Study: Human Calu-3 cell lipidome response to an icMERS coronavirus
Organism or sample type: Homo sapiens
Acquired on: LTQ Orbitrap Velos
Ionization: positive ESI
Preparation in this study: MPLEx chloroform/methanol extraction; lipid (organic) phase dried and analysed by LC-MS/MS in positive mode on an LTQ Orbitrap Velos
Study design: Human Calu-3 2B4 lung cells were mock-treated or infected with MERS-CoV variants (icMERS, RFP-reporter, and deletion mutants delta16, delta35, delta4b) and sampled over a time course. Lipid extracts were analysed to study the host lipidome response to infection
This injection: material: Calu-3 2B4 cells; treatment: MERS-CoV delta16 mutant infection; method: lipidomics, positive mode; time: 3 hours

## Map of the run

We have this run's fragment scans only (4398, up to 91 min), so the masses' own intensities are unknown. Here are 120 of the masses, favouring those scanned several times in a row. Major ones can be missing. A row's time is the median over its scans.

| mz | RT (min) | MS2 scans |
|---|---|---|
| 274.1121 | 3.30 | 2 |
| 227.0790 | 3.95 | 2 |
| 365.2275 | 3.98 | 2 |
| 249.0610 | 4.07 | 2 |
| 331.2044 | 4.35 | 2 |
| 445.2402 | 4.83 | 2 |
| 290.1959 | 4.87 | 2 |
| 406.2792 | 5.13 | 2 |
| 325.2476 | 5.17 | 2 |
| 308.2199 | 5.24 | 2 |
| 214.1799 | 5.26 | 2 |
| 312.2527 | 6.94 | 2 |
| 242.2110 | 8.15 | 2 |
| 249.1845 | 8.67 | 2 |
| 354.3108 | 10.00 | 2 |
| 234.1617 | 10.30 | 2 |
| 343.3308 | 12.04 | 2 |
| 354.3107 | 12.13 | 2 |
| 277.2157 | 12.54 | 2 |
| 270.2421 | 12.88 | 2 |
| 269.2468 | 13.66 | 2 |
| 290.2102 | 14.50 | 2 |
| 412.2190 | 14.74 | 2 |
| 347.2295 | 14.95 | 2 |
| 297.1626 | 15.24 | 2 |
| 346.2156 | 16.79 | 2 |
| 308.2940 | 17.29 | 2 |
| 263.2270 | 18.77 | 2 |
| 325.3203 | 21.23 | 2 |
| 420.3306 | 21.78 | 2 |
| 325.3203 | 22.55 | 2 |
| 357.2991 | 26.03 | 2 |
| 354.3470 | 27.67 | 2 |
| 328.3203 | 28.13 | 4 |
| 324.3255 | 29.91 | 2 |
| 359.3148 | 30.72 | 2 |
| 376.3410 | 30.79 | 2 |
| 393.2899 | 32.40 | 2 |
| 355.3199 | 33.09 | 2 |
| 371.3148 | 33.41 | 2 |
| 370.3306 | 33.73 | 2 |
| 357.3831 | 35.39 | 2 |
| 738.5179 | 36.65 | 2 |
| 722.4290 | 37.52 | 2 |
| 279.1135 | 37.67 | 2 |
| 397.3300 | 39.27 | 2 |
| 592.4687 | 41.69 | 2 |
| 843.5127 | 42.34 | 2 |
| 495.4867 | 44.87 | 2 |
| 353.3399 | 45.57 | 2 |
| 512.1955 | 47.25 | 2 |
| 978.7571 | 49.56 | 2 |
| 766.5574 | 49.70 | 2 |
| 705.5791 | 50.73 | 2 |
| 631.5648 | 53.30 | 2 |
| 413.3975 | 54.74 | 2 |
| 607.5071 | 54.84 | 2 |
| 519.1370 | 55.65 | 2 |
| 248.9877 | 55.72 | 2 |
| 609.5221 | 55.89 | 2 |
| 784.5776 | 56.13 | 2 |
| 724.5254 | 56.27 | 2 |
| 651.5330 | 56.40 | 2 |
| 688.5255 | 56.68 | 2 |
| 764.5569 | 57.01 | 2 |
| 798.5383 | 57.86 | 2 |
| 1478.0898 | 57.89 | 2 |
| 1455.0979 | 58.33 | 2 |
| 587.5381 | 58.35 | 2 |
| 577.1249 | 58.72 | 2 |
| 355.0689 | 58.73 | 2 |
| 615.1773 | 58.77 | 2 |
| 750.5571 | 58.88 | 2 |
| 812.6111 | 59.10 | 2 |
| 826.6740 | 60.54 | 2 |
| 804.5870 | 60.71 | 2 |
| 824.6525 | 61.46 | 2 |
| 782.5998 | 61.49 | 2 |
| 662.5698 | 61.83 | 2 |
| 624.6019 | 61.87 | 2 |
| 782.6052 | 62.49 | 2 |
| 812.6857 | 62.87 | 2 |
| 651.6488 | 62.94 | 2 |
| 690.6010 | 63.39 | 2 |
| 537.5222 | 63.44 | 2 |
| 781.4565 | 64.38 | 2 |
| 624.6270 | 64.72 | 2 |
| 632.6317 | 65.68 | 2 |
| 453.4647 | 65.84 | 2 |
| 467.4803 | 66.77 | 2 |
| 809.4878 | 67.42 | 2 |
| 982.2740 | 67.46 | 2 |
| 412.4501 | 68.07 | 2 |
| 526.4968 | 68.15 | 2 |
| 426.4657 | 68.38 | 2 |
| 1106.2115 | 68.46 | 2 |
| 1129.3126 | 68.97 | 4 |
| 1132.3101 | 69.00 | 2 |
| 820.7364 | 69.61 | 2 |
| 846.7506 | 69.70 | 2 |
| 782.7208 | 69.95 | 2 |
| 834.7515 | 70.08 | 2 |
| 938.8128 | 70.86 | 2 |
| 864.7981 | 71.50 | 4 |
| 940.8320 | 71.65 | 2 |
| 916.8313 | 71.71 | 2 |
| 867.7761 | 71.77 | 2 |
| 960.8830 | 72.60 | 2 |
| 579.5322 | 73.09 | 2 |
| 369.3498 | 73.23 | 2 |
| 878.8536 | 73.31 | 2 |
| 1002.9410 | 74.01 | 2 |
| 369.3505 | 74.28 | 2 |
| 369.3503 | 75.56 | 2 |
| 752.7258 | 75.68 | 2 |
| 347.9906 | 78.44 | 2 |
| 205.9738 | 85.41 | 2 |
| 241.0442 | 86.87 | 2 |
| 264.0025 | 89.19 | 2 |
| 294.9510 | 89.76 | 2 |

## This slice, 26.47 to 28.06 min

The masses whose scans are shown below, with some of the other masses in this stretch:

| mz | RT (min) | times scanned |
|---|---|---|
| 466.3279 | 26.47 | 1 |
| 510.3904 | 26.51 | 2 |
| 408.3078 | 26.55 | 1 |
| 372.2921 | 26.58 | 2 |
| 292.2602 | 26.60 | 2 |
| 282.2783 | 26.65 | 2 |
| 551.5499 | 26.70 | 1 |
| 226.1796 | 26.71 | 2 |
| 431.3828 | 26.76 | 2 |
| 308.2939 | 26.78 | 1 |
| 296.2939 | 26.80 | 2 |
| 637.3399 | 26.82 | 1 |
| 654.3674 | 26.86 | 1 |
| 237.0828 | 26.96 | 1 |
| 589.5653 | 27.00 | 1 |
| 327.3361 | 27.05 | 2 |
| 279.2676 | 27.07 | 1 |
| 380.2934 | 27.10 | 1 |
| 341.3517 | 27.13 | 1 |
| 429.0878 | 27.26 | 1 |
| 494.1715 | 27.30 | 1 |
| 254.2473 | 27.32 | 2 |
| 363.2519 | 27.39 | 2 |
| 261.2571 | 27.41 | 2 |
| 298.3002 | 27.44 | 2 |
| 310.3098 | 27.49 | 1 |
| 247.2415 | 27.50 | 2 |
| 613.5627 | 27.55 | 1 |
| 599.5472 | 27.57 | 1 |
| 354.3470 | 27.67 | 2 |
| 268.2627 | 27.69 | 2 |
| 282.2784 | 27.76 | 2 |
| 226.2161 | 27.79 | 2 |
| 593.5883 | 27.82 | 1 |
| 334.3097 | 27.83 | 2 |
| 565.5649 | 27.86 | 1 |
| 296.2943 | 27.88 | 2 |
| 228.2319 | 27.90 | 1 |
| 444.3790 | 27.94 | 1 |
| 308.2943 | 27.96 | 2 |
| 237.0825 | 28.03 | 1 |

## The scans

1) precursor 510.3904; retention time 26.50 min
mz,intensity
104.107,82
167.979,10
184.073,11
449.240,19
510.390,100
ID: Tentatively the lipid LPC O-18:0 (C26H56NO6P, [M+H]+). (p = 0.68).
Peaks:
- 104.107 C5H14NO+
- 184.073 C5H15NO4P+
- 510.390 C26H57NO6P+ precursor

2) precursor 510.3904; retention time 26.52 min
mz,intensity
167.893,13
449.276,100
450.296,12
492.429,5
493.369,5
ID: Ion formula probably C26H57NO6P+. Some main peaks are unassigned, so the spectrum may be mixed.

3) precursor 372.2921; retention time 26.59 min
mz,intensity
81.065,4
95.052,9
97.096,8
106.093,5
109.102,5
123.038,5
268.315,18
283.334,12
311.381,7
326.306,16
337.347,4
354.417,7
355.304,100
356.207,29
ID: Composition C21H42NO2S+; not identified further. A better scan would help confirm this.

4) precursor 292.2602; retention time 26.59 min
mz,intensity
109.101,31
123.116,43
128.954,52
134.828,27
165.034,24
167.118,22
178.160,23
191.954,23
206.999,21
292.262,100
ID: Ion formula probably C17H35NNaO+. This ion alone may not settle the call.

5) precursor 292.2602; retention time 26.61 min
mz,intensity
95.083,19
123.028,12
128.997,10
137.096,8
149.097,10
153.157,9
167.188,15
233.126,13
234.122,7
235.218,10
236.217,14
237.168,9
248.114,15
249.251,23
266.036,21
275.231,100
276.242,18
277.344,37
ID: Ion formula probably C17H35NNaO+. This ion alone may not settle the call.

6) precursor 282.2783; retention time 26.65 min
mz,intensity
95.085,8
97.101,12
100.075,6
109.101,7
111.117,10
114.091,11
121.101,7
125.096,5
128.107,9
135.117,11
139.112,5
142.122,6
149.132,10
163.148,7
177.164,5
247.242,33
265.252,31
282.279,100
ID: Tentatively the lipid FA 18:1 amide (C18H35NO, [M+H]+). (p = 0.61).
Peaks:
- 95.085 C7H11+ (C11H25NO lost)
- 97.101 C7H13+ (C11H23NO lost)
- 100.075 C5H10NO+ (C13H26 lost)
- 109.101 C8H13+ (C10H23NO lost)
- 111.117 C8H15+ (C10H21NO lost)
- 114.091 C6H12NO+ (C12H24 lost)
- 121.101 C9H13+
- 125.096 C8H13O+ (C10H23N lost)
- 128.107 C7H14NO+ (C11H22 lost)
- 135.117 C10H15+
- 139.112 C9H15O+ (C9H21N lost)
- 142.122 C8H16NO+ (C10H20 lost)
- 149.132 C11H17+
- 247.242 C18H31+ (H2O + NH3 lost)
- 265.252 C18H33O+ (NH3 lost)
- 282.279 C18H36NO+ precursor

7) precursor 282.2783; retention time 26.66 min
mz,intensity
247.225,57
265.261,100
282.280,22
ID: Composition C18H36NO+; not identified further. A better scan would help confirm this. Some main peaks are unassigned, so the spectrum may be mixed.

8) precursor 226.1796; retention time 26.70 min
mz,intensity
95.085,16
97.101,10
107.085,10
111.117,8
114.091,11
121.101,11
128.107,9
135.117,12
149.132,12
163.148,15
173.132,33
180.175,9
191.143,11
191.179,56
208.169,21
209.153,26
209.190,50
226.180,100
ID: Composition C13H24NO2+; not identified further. A better scan would help confirm this. (p = 0.95).
Peaks:
- 95.085 C7H11+ (C6H13NO2 lost)
- 97.101 C7H13+ (C6H11NO2 lost)
- 107.085 C8H11+ (C5H13NO2 lost)
- 111.117 C8H15+ (C5H9NO2 lost)
- 114.091 C6H12NO+ (C7H12O lost)
- 121.101 C9H13+ (C4H11NO2 lost)
- 128.107 C7H14NO+ (C6H10O lost)
- 135.117 C10H15+ (C3H9NO2 lost)
- 149.132 C11H17+ (C2H7NO2 lost)
- 163.148 C12H19+ (CH5NO2 lost)
- 173.132 C13H17+ (2 H2O + NH3 lost)
- 180.175 C12H22N+ (CH2O2 lost)
- 191.143 C13H19O+ (H2O + NH3 lost)
- 208.169 C13H22NO+ (H2O lost)
- 209.153 C13H21O2+ (NH3 lost)
- 226.180 C13H24NO2+ precursor

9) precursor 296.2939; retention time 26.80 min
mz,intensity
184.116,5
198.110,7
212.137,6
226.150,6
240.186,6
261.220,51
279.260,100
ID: Composition C19H38NO+; not identified further. A better scan would help confirm this. Some main peaks are unassigned, so the spectrum may be mixed.

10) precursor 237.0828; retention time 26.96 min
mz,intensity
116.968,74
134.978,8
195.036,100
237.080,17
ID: Reads as inorganic or metal-containing ion. (p = 0.93)

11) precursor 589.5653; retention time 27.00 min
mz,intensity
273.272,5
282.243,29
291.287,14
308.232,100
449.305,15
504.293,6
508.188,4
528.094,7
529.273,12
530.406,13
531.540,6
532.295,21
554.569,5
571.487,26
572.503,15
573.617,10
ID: Ion formula probably C38H73N2O2+. A better scan would help confirm this. Some main peaks are unassigned, so the spectrum may be mixed.

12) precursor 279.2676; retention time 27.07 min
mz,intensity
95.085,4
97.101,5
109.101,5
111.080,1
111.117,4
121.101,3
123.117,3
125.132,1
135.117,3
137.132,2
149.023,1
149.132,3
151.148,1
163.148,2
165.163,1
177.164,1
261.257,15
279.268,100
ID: Tentatively the lipid FA 19:1 (C19H36O2, [M+H-H2O]+). (p = 0.52).
Peaks:
- 95.085 C7H11+ (C12H24O lost)
- 97.101 C7H13+ (C12H22O lost)
- 109.101 C8H13+ (C11H22O lost)
- 111.080 C7H11O+ (C12H24 lost)
- 111.117 C8H15+ (C11H20O lost)
- 121.101 C9H13+ (C10H22O lost)
- 123.117 C9H15+ (C10H20O lost)
- 125.132 C9H17+ (C10H18O lost)
- 135.117 C10H15+ (C9H20O lost)
- 137.132 C10H17+ (C9H18O lost)
- 149.132 C11H17+ (C8H18O lost)
- 151.148 C11H19+ (C8H16O lost)
- 163.148 C12H19+ (C7H16O lost)
- 165.163 C12H21+ (C7H14O lost)
- 177.164 C13H21+ (C6H14O lost)
- 261.257 C19H33+ (H2O lost)
- 279.268 C19H35O+ precursor

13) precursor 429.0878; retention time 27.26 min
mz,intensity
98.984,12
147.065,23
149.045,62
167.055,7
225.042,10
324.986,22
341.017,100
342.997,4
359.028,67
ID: Reads as siloxane background ion. (p = 0.95)

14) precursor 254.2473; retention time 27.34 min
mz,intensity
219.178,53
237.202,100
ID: Composition C16H32NO+; not identified further. A better scan would help confirm this. Some main peaks are unassigned, so the spectrum may be mixed.

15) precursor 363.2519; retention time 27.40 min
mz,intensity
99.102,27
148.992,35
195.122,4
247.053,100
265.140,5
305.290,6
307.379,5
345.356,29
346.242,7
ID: Composition C22H35O4+; not identified further. A better scan would help confirm this. Some main peaks are unassigned, so the spectrum may be mixed.

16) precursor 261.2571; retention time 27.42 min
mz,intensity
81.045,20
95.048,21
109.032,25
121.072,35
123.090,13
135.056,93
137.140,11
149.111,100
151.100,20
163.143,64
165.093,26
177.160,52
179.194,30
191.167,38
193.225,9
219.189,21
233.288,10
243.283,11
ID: Composition C19H33+; not identified further. A better scan would help confirm this. Some main peaks are unassigned, so the spectrum may be mixed.

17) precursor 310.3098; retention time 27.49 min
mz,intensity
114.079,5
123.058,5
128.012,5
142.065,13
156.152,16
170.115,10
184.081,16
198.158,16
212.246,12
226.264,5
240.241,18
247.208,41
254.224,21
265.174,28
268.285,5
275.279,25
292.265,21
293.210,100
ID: Ion formula probably C20H40NO+. A better scan would help confirm this.

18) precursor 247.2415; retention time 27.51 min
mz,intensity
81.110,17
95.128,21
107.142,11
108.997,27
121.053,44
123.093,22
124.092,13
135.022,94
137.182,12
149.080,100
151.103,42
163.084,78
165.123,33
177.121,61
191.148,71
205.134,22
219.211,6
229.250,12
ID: Composition C18H31+; not identified further. A better scan would help confirm this. Some main peaks are unassigned, so the spectrum may be mixed.

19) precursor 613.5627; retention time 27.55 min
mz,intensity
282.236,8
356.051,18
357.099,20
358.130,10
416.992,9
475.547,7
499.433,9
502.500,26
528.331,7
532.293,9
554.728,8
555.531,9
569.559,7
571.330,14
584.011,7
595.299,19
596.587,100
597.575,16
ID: Ion formula probably C38H74N2NaO2+. This ion alone may not settle the call. Some main peaks are unassigned, so the spectrum may be mixed.

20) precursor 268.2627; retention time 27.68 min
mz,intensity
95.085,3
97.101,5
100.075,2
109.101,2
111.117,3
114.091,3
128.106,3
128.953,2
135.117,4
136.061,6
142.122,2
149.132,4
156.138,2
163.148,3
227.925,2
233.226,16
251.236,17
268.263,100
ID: Likely the lipid FA 17:1 amide (C17H33NO, [M+H]+). (p = 0.80).
Peaks:
- 95.085 C7H11+ (C10H23NO lost)
- 97.101 C7H13+ (C10H21NO lost)
- 100.075 C5H10NO+ (C12H24 lost)
- 109.101 C8H13+ (C9H21NO lost)
- 111.117 C8H15+ (C9H19NO lost)
- 114.091 C6H12NO+ (C11H22 lost)
- 128.106 C7H14NO+ (C10H20 lost)
- 135.117 C10H15+
- 142.122 C8H16NO+ (C9H18 lost)
- 156.138 C9H18NO+ (C8H16 lost)
- 233.226 C17H29+ (H2O + NH3 lost)
- 251.236 C17H31O+ (NH3 lost)
- 268.263 C17H34NO+ precursor

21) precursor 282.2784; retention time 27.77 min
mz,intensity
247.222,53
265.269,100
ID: Ion formula probably C18H36NO+. Some main peaks are unassigned, so the spectrum may be mixed.

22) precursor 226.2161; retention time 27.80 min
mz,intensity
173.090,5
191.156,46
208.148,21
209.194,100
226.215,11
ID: Composition C14H28NO+; not identified further. A better scan would help confirm this. Some main peaks are unassigned, so the spectrum may be mixed.

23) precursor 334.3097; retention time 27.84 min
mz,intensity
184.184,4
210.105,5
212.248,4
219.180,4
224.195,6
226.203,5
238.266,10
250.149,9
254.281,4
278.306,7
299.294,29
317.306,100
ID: Ion formula probably C22H40NO+.

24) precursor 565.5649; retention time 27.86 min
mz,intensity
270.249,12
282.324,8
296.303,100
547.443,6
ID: Composition C36H73N2O2+; not identified further. A better scan would help confirm this. Some main peaks are unassigned, so the spectrum may be mixed.

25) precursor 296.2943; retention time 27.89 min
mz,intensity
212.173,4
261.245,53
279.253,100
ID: Composition C19H38NO+; not identified further. A better scan would help confirm this.

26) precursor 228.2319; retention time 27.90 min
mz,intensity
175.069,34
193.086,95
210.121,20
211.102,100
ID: Ion formula probably C14H30NO+. A better scan would help confirm this. Some main peaks are unassigned, so the spectrum may be mixed.

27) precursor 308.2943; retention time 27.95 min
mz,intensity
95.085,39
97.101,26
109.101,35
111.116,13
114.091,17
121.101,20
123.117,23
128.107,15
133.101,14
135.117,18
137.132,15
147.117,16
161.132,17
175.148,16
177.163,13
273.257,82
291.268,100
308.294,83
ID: Likely the lipid FA 20:2 amide (C20H37NO, [M+H]+). (p = 0.88).
Peaks:
- 95.085 C7H11+
- 97.101 C7H13+
- 109.101 C8H13+ (C12H25NO lost)
- 111.116 C8H15+ (C12H23NO lost)
- 114.091 C6H12NO+ (C14H26 lost)
- 121.101 C9H13+ (C11H25NO lost)
- 123.117 C9H15+ (C11H23NO lost)
- 128.107 C7H14NO+ (C13H24 lost)
- 133.101 C10H13+
- 135.117 C10H15+ (C10H23NO lost)
- 137.132 C10H17+ (C10H21NO lost)
- 147.117 C11H15+
- 161.132 C12H17+
- 177.163 C13H21+ (C7H17NO lost)
- 273.257 C20H33+ (H2O + NH3 lost)
- 291.268 C20H35O+ (NH3 lost)
- 308.294 C20H38NO+ precursor

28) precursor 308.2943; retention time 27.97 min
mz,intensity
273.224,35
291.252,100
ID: Composition C20H38NO+; not identified further. A better scan would help confirm this. Some main peaks are unassigned, so the spectrum may be mixed.

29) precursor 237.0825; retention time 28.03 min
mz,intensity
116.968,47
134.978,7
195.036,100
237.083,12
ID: Reads as inorganic or metal-containing ion. (p = 0.93)

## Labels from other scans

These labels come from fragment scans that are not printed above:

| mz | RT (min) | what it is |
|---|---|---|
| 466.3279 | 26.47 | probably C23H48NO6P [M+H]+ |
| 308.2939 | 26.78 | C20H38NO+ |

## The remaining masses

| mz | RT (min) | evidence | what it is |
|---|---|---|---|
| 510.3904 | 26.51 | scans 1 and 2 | tentatively LPC O-18:0, C26H56NO6P [M+H]+ |
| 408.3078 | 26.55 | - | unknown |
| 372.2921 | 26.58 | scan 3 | probably C21H42NO2S+ |
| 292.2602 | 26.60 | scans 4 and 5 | tentatively C17H35NNaO+ |
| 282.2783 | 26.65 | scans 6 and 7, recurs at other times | tentatively FA 18:1 amide, C18H35NO [M+H]+, usually a lab contaminant (perhaps background, or a peak's tail) |
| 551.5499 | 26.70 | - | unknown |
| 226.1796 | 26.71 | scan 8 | probably C13H24NO2+ |
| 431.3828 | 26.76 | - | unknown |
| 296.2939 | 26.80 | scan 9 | probably C19H38NO+ (the spectrum may be mixed) |
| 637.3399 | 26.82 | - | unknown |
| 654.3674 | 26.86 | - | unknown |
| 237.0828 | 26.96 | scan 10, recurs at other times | probably an inorganic or metal-containing ion (perhaps background, or a peak's tail) |
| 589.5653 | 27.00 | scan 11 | tentatively C38H73N2O2+ (the spectrum may be mixed) |
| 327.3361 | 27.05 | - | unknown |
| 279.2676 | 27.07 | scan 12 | tentatively FA 19:1, C19H36O2 [M+H-H2O]+ |
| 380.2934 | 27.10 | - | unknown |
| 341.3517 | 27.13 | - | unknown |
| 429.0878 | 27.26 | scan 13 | probably a siloxane background ion |
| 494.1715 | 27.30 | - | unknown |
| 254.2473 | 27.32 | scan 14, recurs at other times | probably C16H32NO+ (the spectrum may be mixed) (perhaps background, or a peak's tail) |
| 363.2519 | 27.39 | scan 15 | probably C22H35O4+ (the spectrum may be mixed) |
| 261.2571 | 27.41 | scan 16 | probably C19H33+ (the spectrum may be mixed) |
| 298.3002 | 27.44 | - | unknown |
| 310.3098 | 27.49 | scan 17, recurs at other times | tentatively C20H40NO+ (perhaps background, or a peak's tail) |
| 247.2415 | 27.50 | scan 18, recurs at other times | probably C18H31+ (the spectrum may be mixed) (perhaps background, or a peak's tail) |
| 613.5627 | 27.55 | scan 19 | tentatively C38H74N2NaO2+ (the spectrum may be mixed) |
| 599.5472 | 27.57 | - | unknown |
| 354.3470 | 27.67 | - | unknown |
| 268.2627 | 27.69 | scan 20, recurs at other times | likely FA 17:1 amide, C17H33NO [M+H]+, usually a lab contaminant (perhaps background, or a peak's tail) |
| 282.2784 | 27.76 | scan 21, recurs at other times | tentatively C18H36NO+ (the spectrum may be mixed) (perhaps background, or a peak's tail) |
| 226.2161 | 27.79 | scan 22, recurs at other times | probably C14H28NO+ (the spectrum may be mixed) (perhaps background, or a peak's tail) |
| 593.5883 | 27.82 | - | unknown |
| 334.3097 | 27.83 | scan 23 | tentatively C22H40NO+ |
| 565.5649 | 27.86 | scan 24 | probably C36H73N2O2+ (the spectrum may be mixed) |
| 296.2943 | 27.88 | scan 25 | probably C19H38NO+ |
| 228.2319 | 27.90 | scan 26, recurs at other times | tentatively C14H30NO+ (the spectrum may be mixed) (perhaps background, or a peak's tail) |
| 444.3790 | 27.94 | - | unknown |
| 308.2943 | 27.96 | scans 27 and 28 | likely FA 20:2 amide, C20H37NO [M+H]+ |
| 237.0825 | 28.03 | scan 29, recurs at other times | probably an inorganic or metal-containing ion (perhaps background, or a peak's tail) |